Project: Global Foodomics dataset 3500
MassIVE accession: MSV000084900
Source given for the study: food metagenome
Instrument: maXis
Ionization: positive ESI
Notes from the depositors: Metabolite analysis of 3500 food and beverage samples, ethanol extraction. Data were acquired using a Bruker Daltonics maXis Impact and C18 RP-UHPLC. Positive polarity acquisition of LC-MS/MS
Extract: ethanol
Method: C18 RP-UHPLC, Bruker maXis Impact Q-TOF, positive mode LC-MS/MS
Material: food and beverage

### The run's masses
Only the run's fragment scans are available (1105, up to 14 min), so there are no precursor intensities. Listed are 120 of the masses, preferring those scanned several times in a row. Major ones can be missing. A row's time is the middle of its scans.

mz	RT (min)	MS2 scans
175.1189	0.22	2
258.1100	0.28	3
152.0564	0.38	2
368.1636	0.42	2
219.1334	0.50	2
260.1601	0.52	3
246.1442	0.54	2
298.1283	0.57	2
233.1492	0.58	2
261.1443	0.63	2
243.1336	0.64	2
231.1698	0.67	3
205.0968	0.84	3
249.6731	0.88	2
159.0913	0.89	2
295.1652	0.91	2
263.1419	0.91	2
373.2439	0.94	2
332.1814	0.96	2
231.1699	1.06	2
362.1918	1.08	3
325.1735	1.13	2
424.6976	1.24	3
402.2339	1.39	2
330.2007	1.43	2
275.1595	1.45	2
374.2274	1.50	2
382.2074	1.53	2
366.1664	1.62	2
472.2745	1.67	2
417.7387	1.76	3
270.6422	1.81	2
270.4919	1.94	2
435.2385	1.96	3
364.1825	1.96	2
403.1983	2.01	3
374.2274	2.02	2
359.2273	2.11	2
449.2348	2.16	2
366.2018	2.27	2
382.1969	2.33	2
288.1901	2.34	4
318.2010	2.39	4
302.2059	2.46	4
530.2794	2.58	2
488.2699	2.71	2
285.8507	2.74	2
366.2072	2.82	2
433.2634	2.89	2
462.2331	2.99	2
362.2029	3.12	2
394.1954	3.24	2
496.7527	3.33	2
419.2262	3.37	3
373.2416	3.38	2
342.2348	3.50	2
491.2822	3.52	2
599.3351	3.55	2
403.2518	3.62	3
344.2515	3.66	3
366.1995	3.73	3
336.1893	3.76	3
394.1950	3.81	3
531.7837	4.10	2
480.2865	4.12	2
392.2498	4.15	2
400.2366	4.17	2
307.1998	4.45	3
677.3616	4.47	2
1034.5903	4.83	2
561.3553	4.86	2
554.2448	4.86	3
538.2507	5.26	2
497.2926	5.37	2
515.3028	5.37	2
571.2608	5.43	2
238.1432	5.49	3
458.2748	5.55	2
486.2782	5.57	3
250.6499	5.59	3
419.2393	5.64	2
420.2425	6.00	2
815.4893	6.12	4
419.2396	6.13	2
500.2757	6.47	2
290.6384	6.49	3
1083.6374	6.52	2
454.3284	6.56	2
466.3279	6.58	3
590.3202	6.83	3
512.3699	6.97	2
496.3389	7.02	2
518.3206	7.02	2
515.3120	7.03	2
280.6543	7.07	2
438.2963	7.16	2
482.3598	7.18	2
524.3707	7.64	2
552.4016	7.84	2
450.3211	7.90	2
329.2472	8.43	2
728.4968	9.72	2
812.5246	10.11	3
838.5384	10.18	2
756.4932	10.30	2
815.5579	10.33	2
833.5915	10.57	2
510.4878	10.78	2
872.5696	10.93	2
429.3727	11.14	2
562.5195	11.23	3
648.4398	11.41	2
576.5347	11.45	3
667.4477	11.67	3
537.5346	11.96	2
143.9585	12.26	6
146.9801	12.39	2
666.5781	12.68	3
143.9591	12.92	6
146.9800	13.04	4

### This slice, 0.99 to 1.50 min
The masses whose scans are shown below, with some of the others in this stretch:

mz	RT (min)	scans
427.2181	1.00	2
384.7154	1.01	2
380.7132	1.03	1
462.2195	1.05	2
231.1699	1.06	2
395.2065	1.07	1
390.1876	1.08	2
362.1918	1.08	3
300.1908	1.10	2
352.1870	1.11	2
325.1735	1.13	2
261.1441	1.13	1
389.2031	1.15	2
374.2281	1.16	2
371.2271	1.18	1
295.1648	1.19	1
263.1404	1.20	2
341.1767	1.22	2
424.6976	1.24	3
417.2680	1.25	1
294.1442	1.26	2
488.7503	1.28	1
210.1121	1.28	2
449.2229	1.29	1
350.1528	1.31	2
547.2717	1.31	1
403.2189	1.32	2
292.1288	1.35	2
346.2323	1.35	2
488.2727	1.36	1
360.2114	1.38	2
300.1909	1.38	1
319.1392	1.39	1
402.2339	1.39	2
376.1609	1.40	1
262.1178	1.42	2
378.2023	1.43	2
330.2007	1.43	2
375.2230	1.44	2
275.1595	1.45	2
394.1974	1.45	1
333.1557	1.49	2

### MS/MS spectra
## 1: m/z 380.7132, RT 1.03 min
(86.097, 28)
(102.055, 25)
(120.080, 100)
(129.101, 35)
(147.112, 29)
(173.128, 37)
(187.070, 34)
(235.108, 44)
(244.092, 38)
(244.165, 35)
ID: Fragments with one fitting formula: 173.128 C8H17N2O2+, 147.112 C6H15N2O2+, 102.055 C4H8NO2+.

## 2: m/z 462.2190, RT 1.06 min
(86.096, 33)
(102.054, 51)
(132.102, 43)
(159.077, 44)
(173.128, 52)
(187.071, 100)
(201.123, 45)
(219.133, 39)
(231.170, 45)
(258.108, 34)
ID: Fragments with one fitting formula: 173.128 C8H17N2O2+, 132.102 C6H14NO2+, 102.054 C4H8NO2+, 86.096 C5H12N+.

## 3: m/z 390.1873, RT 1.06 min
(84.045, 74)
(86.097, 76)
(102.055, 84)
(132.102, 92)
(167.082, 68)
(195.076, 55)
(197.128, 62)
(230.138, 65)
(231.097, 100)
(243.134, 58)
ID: Best ion formula, uncertain: C16H28N3O8+.
Ranked candidates for C16H27N3O8 [M+H]+: Glu-Glu-Leu, CC(C)CC(NC(=O)C(CCC(=O)O)NC(=O)C(N)CCC(=O)O)C(=O)O: 0.08; Glu-Glu-Ile, CCC(C)C(NC(=O)C(CCC(=O)O)NC(=O)C(N)CCC(=O)O)C(=O)O: 0.05; not listed: 0.87
Annotated peaks: 84.045: C4H6NO+; 86.097: C5H12N+; 102.055: C4H8NO2+; 132.102: C6H14NO2+; 167.082: C8H11N2O2+; 195.076: C9H11N2O3+; 197.128: C10H17N2O2+; 230.138: C11H20NO4+; 231.097: C9H15N2O5+; 243.134: C11H19N2O4+

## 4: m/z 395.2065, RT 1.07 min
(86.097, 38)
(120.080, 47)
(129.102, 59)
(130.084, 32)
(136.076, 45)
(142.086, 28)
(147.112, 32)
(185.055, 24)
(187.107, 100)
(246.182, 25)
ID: Fragments with one fitting formula: 147.112 C6H15N2O2+, 86.097 C5H12N+.

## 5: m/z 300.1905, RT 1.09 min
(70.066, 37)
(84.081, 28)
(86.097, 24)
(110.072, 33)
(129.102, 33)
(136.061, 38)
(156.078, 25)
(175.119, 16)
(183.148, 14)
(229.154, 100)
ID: Likely formula C14H25N3O4 ([M+H]+, ion C14H26N3O4+).
Ranked candidates for C14H25N3O4 [M+H]+: Ala-Pro-Ile, CCC(C)C(NC(=O)C1CCCN1C(=O)C(C)N)C(=O)O: 0.14; Ala-Pro-Leu, CC(C)CC(NC(=O)C1CCCN1C(=O)C(C)N)C(=O)O: 0.05; not listed: 0.81
Annotated peaks: 84.081: C5H10N+; 86.097: C5H12N+; 110.072: C5H8N3+; 136.061: C4H10NO4+; 183.148: C10H19N2O+; 229.154: C11H21N2O3+

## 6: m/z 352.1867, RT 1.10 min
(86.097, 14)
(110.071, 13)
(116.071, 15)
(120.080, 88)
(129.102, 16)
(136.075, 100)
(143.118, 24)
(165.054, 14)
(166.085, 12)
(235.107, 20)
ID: Best ion formula, uncertain: C17H26N3O5+.
Ranked candidates for C17H25N3O5 [M+H]+: Gly-Leu-Tyr, CC(C)CC(NC(=O)CN)C(=O)NC(Cc1ccc(O)cc1)C(=O)O: 0.15; Val-Ala-Tyr, CC(NC(=O)C(N)C(C)C)C(=O)NC(Cc1ccc(O)cc1)C(=O)O: 0.04; not listed: 0.81
Annotated peaks: 86.097: C5H12N+; 110.071: C5H8N3+; 116.071: C5H10NO2+; 136.075: C8H10NO+; 143.118: C7H15N2O+; 165.054: C9H9O3+; 166.085: C9H12NO2+; 235.107: C12H15N2O3+

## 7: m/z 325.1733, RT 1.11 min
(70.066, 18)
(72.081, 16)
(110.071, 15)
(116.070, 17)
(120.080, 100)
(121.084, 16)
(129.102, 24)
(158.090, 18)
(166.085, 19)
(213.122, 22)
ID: Likely formula C14H26N2O5 ([M+Na]+, ion C14H26N2NaO5+). Another ion of the same compound would help confirm this.
Annotated peaks: 72.081: C4H10N+; 116.070: C5H10NO2+; 213.122: C10H17N2O3+

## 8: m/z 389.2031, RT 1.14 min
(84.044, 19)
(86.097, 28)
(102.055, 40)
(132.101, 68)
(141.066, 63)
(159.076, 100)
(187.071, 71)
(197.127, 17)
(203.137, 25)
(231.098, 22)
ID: Likely formula C16H28N4O7 ([M+H]+, ion C16H29N4O7+).
Annotated peaks: 84.044: C4H6NO+; 86.097: C5H12N+; 102.055: C4H8NO2+; 132.101: C6H14NO2+; 141.066: C6H9N2O2+; 159.076: C6H11N2O3+; 187.071: C7H11N2O4+; 197.127: C10H17N2O2+

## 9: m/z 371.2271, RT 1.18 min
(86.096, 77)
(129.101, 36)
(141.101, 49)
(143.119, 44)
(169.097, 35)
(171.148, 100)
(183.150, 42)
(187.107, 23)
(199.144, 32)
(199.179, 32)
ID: Fragments with one fitting formula: 169.097 C8H13N2O2+, 86.096 C5H12N+.

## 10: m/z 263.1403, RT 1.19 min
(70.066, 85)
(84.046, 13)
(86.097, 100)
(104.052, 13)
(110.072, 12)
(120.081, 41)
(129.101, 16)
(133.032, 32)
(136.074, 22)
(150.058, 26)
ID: Likely formula C11H22N2O3S ([M+H]+, ion C11H23N2O3S+). A better scan would help confirm this.
Annotated peaks: 70.066: C4H8N+; 86.097: C5H12N+; 133.032: C5H9O2S+; 136.074: C8H10NO+; 150.058: C5H12NO2S+

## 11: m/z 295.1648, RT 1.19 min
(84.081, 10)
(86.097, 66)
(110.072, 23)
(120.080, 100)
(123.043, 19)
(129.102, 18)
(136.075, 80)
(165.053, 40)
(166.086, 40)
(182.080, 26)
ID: Tentatively H-Leu-Tyr-OH, CC(C)CC(N)C(=O)NC(Cc1ccc(O)cc1)C(=O)O or a related isomer (C15H22N2O4, [M+H]+). Likely class: Carboxylic acids and derivatives.
Annotated peaks: 84.081: C5H10N+; 86.097: C5H12N+; 123.043: C7H7O2+; 136.075: C8H10NO+; 166.086: C9H12NO2+; 182.080: C9H12NO3+

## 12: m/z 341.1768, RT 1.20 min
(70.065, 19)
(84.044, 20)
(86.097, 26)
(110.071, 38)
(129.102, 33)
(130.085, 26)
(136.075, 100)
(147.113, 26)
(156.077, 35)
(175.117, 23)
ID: Fragments with one fitting formula: 136.075 C8H10NO+, 86.097 C5H12N+, 84.044 C4H6NO+, 70.065 C4H8N+.

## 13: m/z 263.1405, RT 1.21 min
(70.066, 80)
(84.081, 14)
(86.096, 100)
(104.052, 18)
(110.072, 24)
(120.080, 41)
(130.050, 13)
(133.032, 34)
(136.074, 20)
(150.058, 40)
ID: Fragments with one fitting formula: 86.096 C5H12N+, 84.081 C5H10N+.

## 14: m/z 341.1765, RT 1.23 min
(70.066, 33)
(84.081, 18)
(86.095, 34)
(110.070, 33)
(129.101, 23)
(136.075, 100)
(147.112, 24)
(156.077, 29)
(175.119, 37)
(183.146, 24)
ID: Fragments with one fitting formula: 86.095 C5H12N+, 84.081 C5H10N+.

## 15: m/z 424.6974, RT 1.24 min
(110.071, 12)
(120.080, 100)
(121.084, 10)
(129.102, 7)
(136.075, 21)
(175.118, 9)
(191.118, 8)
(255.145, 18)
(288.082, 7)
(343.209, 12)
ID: Unassigned.

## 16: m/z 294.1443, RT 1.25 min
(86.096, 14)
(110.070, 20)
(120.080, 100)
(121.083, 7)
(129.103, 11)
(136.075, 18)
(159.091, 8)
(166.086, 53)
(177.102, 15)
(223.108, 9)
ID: Tentatively Ala-Gly-Phe, CC(N)C(=O)NCC(=O)NC(Cc1ccccc1)C(=O)O or a related isomer (C14H19N3O4, [M+H]+).
Ranked candidates for C14H19N3O4 [M+H]+: Ala-Gly-Phe, CC(N)C(=O)NCC(=O)NC(Cc1ccccc1)C(=O)O: 0.36; not listed: 0.64
Annotated peaks: 86.096: C5H12N+; 136.075: C8H10NO+; 159.091: C10H11N2+; 166.086: C9H12NO2+; 177.102: C10H13N2O+; 223.108: C11H15N2O3+

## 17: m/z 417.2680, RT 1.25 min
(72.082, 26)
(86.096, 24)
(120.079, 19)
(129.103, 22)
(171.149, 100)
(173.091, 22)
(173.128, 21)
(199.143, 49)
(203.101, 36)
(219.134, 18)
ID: Fragments with one fitting formula: 173.091 C7H13N2O3+, 86.096 C5H12N+.

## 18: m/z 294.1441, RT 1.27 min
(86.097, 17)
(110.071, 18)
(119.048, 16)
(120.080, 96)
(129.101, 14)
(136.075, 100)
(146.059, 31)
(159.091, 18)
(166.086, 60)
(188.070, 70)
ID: Likely formula C14H19N3O4 ([M+H]+, ion C14H20N3O4+).
Annotated peaks: 86.097: C5H12N+; 110.071: C5H8N3+; 119.048: C6H5N3+•; 136.075: C8H10NO+; 146.059: C9H8NO+; 159.091: C10H11N2+; 166.086: C9H12NO2+; 188.070: C11H10NO2+

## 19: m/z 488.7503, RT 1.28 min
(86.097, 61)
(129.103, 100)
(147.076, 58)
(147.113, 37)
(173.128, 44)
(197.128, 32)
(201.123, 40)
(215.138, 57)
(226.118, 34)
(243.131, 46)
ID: Fragments with one fitting formula: 147.113 C6H15N2O2+, 147.076 C5H11N2O3+, 86.097 C5H12N+.

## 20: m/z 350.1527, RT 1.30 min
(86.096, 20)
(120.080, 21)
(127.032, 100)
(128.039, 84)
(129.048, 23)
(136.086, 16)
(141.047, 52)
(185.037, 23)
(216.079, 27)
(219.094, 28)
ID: Candidate ion formulas, none certain: C17H24N3O3S+ 0.58. The first would be C17H23N3O3S as [M+H]+. If C17H24N3O3S+: fragment formulas: 219.094 C12H15N2S+, 216.079 C8H14N3O2S+, 185.037 C7H9N2O2S+, 141.047 C6H9N2S+, 136.086 C7H10N3+, 129.048 C5H9N2S+, 127.032 C5H7N2S+, 86.096 C5H12N+.

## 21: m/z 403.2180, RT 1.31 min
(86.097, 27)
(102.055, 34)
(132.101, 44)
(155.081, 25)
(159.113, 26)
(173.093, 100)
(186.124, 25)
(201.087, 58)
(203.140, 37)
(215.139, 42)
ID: Likely formula C17H30N4O7 ([M+H]+, ion C17H31N4O7+).
Annotated peaks: 86.097: C5H12N+; 102.055: C4H8NO2+; 132.101: C6H14NO2+; 155.081: C7H11N2O2+; 201.087: C8H13N2O4+; 215.139: C10H19N2O3+

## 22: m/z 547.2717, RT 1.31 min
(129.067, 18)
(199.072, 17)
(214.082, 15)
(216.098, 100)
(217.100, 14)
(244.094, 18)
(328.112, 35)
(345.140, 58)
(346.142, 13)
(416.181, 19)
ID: Likely formula C22H38N6O10 ([M+H]+, ion C22H39N6O10+).
Ranked candidates for C22H38N6O10 [M+H]+: CC(C)CC(NC(=O)C(C)NC(=O)C(CCC(=O)O)NC(=O)C(CC(N)=O)NC(=O)C(N)C(C)O)C(=O)O (in silico): 0.06; CCC(C)C(NC(=O)C(C)NC(=O)C(CCC(=O)O)NC(=O)C(CC(N)=O)NC(=O)C(N)C(C)O)C(=O)O (in silico): 0.04; not listed: 0.90
Annotated peaks: 199.072: C9H7N6+; 214.082: C8H12N3O4+; 216.098: C8H14N3O4+; 328.112: C13H18N3O7+; 345.140: C13H21N4O7+; 416.181: C21H26N3O6+

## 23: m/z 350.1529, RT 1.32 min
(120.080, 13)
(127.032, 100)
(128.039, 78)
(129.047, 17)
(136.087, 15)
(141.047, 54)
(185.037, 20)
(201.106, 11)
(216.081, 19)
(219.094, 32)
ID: Candidate ion formulas, none certain: C17H24N3O3S+ 0.58. The first would be C17H23N3O3S as [M+H]+. If C17H24N3O3S+: fragment formulas: 219.094 C12H15N2S+, 201.106 C9H17N2OS+, 141.047 C6H9N2S+, 136.087 C7H10N3+, 129.047 C5H9N2S+, 127.032 C5H7N2S+.

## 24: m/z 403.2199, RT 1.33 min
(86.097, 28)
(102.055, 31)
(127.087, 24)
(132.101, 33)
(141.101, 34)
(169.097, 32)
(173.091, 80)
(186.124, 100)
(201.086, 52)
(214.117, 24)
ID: Likely formula C17H30N4O7 ([M+H]+, ion C17H31N4O7+). Likely class: Polypeptides. A better scan would help confirm this.
Annotated peaks: 102.055: C4H8NO2+; 127.087: C6H11N2O+; 132.101: C6H14NO2+; 141.101: C7H13N2O+; 169.097: C8H13N2O2+; 173.091: C7H13N2O3+; 186.124: C8H16N3O2+; 201.086: C8H13N2O4+; 214.117: C9H16N3O3+

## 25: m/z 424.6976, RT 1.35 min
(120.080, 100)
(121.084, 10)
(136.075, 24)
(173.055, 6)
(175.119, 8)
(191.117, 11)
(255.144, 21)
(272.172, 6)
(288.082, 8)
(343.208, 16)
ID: Fragments with one fitting formula: 173.055 C6H9N2O4+, 136.075 C8H10NO+.

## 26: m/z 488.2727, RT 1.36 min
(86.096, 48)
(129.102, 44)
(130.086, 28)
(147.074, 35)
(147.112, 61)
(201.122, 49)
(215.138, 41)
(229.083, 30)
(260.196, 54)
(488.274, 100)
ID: Fragments with one fitting formula: 147.112 C6H15N2O2+, 86.096 C5H12N+.

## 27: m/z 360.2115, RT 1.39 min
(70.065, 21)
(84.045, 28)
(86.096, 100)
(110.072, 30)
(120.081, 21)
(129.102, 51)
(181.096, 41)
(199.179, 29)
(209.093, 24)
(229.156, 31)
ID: Fragments with one fitting formula: 86.096 C5H12N+, 70.065 C4H8N+.

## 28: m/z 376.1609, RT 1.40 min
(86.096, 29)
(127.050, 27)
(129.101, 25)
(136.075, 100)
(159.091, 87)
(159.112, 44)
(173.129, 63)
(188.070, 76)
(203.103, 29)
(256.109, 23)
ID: Best ion formula, uncertain: C17H22N5O5+.
Ranked candidates for C17H21N5O5 [M+H]+: NCC(=O)NC(CC(N)=O)C(=O)NC(Cc1c[nH]c2ccccc12)C(=O)O: 0.15; NC(=O)CC(N)C(=O)NCC(=O)NC(Cc1c[nH]c2ccccc12)C(=O)O: 0.06; not listed: 0.79
Annotated peaks: 86.096: C5H12N+; 127.050: C5H7N2O2+; 136.075: C8H10NO+; 159.091: C10H11N2+; 159.112: C7H15N2O2+; 173.129: C8H17N2O2+; 188.070: C11H10NO2+; 203.103: C8H15N2O4+

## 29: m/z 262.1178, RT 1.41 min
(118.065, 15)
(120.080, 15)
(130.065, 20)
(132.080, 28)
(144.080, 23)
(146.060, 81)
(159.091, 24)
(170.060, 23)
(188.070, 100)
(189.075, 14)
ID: [M+H]+ of C13H15N3O3; probably Glycyl-tryptophan, NCC(=O)NC(Cc1c[nH]c2ccccc12)C(=O)O or a near isomer. Likely class: Carboxylic acids and derivatives.
Annotated peaks: 118.065: C8H8N+; 130.065: C9H8N+; 132.080: C9H10N+; 144.080: C10H10N+; 146.060: C9H8NO+; 159.091: C10H11N2+; 170.060: C11H8NO+; 188.070: C11H10NO2+

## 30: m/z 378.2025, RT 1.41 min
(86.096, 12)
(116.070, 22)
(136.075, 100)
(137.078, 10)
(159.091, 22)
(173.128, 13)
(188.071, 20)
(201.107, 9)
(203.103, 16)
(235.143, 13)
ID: Best ion formula, uncertain: C19H28N3O5+.
Annotated peaks: 86.096: C5H12N+; 116.070: C5H10NO2+; 136.075: C8H10NO+; 159.091: C10H11N2+; 173.128: C8H17N2O2+; 188.071: C11H10NO2+; 203.103: C8H15N2O4+; 235.143: C13H19N2O2+

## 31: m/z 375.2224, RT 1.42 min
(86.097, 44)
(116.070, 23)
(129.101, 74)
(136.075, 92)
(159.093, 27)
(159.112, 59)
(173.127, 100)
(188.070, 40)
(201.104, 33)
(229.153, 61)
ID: Best ion formula, uncertain: C16H31N4O6+.
Annotated peaks: 86.097: C5H12N+; 116.070: C5H10NO2+; 136.075: C8H10NO+; 159.112: C7H15N2O2+; 173.127: C8H17N2O2+; 188.070: C11H10NO2+; 229.153: C11H21N2O3+

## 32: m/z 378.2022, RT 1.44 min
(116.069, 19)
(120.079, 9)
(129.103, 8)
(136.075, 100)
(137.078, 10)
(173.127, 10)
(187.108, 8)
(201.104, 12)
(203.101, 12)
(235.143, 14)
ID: Likely formula C19H27N3O5 ([M+H]+, ion C19H28N3O5+).
Annotated peaks: 136.075: C8H10NO+; 173.127: C8H17N2O2+; 203.101: C8H15N2O4+; 235.143: C13H19N2O2+

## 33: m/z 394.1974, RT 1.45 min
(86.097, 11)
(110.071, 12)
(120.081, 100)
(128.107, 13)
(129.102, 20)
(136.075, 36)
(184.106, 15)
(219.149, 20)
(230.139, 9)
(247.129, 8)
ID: Best ion formula, uncertain: C19H28N3O6+. A better scan would help confirm this.
Ranked candidates for C19H27N3O6 [M+H]+: Val-Phe-Glu, CC(C)C(N)C(=O)NC(Cc1ccccc1)C(=O)NC(CCC(=O)O)C(=O)O: 0.37; not listed: 0.63
Annotated peaks: 86.097: C5H12N+; 110.071: C5H8N3+; 128.107: C7H14NO+; 136.075: C8H10NO+; 219.149: C13H19N2O+; 230.139: C11H20NO4+; 247.129: C10H19N2O5+

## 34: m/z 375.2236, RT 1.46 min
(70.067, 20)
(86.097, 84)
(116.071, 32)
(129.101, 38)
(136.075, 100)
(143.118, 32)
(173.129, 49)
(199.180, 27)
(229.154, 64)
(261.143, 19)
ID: Best ion formula, uncertain: C16H31N4O6+.
Annotated peaks: 86.097: C5H12N+; 116.071: C5H10NO2+; 136.075: C8H10NO+; 143.118: C7H15N2O+; 173.129: C8H17N2O2+; 199.180: C11H23N2O+; 229.154: C11H21N2O3+; 261.143: C11H21N2O5+

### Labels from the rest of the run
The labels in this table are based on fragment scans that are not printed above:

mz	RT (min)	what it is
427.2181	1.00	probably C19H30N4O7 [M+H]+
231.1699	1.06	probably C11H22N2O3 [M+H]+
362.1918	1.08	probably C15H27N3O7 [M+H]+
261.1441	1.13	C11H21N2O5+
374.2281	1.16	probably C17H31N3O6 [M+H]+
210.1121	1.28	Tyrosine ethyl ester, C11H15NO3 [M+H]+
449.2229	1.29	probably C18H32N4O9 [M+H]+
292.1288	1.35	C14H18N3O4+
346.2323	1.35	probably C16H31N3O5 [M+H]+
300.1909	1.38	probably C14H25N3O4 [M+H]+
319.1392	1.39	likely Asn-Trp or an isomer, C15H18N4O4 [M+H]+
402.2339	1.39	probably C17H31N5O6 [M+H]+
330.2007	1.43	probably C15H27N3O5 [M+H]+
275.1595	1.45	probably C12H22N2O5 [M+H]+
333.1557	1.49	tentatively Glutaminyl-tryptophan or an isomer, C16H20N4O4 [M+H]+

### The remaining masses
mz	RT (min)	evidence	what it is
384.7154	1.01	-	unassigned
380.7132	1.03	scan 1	unassigned
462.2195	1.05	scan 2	unassigned
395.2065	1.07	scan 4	unassigned
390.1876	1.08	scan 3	tentatively C16H28N3O8+
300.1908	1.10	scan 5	probably C14H25N3O4 [M+H]+
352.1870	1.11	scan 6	tentatively C17H26N3O5+
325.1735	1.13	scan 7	probably C14H26N2O5 [M+Na]+
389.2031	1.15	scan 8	probably C16H28N4O7 [M+H]+
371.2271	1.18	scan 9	unassigned
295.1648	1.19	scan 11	tentatively H-Leu-Tyr-OH or an isomer, C15H22N2O4 [M+H]+
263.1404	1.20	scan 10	probably C11H22N2O3S [M+H]+
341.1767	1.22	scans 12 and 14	unassigned
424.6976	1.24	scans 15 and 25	unassigned
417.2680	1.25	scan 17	unassigned
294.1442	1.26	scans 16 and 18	tentatively Ala-Gly-Phe or an isomer, C14H19N3O4 [M+H]+
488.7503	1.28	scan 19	unassigned
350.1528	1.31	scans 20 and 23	unassigned
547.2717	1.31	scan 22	probably C22H38N6O10 [M+H]+
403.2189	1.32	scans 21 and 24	probably C17H30N4O7 [M+H]+
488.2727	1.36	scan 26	unassigned
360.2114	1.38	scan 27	unassigned
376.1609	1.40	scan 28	tentatively C17H22N5O5+
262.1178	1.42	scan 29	likely Glycyl-tryptophan or an isomer, C13H15N3O3 [M+H]+
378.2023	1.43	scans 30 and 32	probably C19H27N3O5 [M+H]+
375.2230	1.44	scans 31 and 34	tentatively C16H31N4O6+
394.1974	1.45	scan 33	tentatively C19H28N3O6+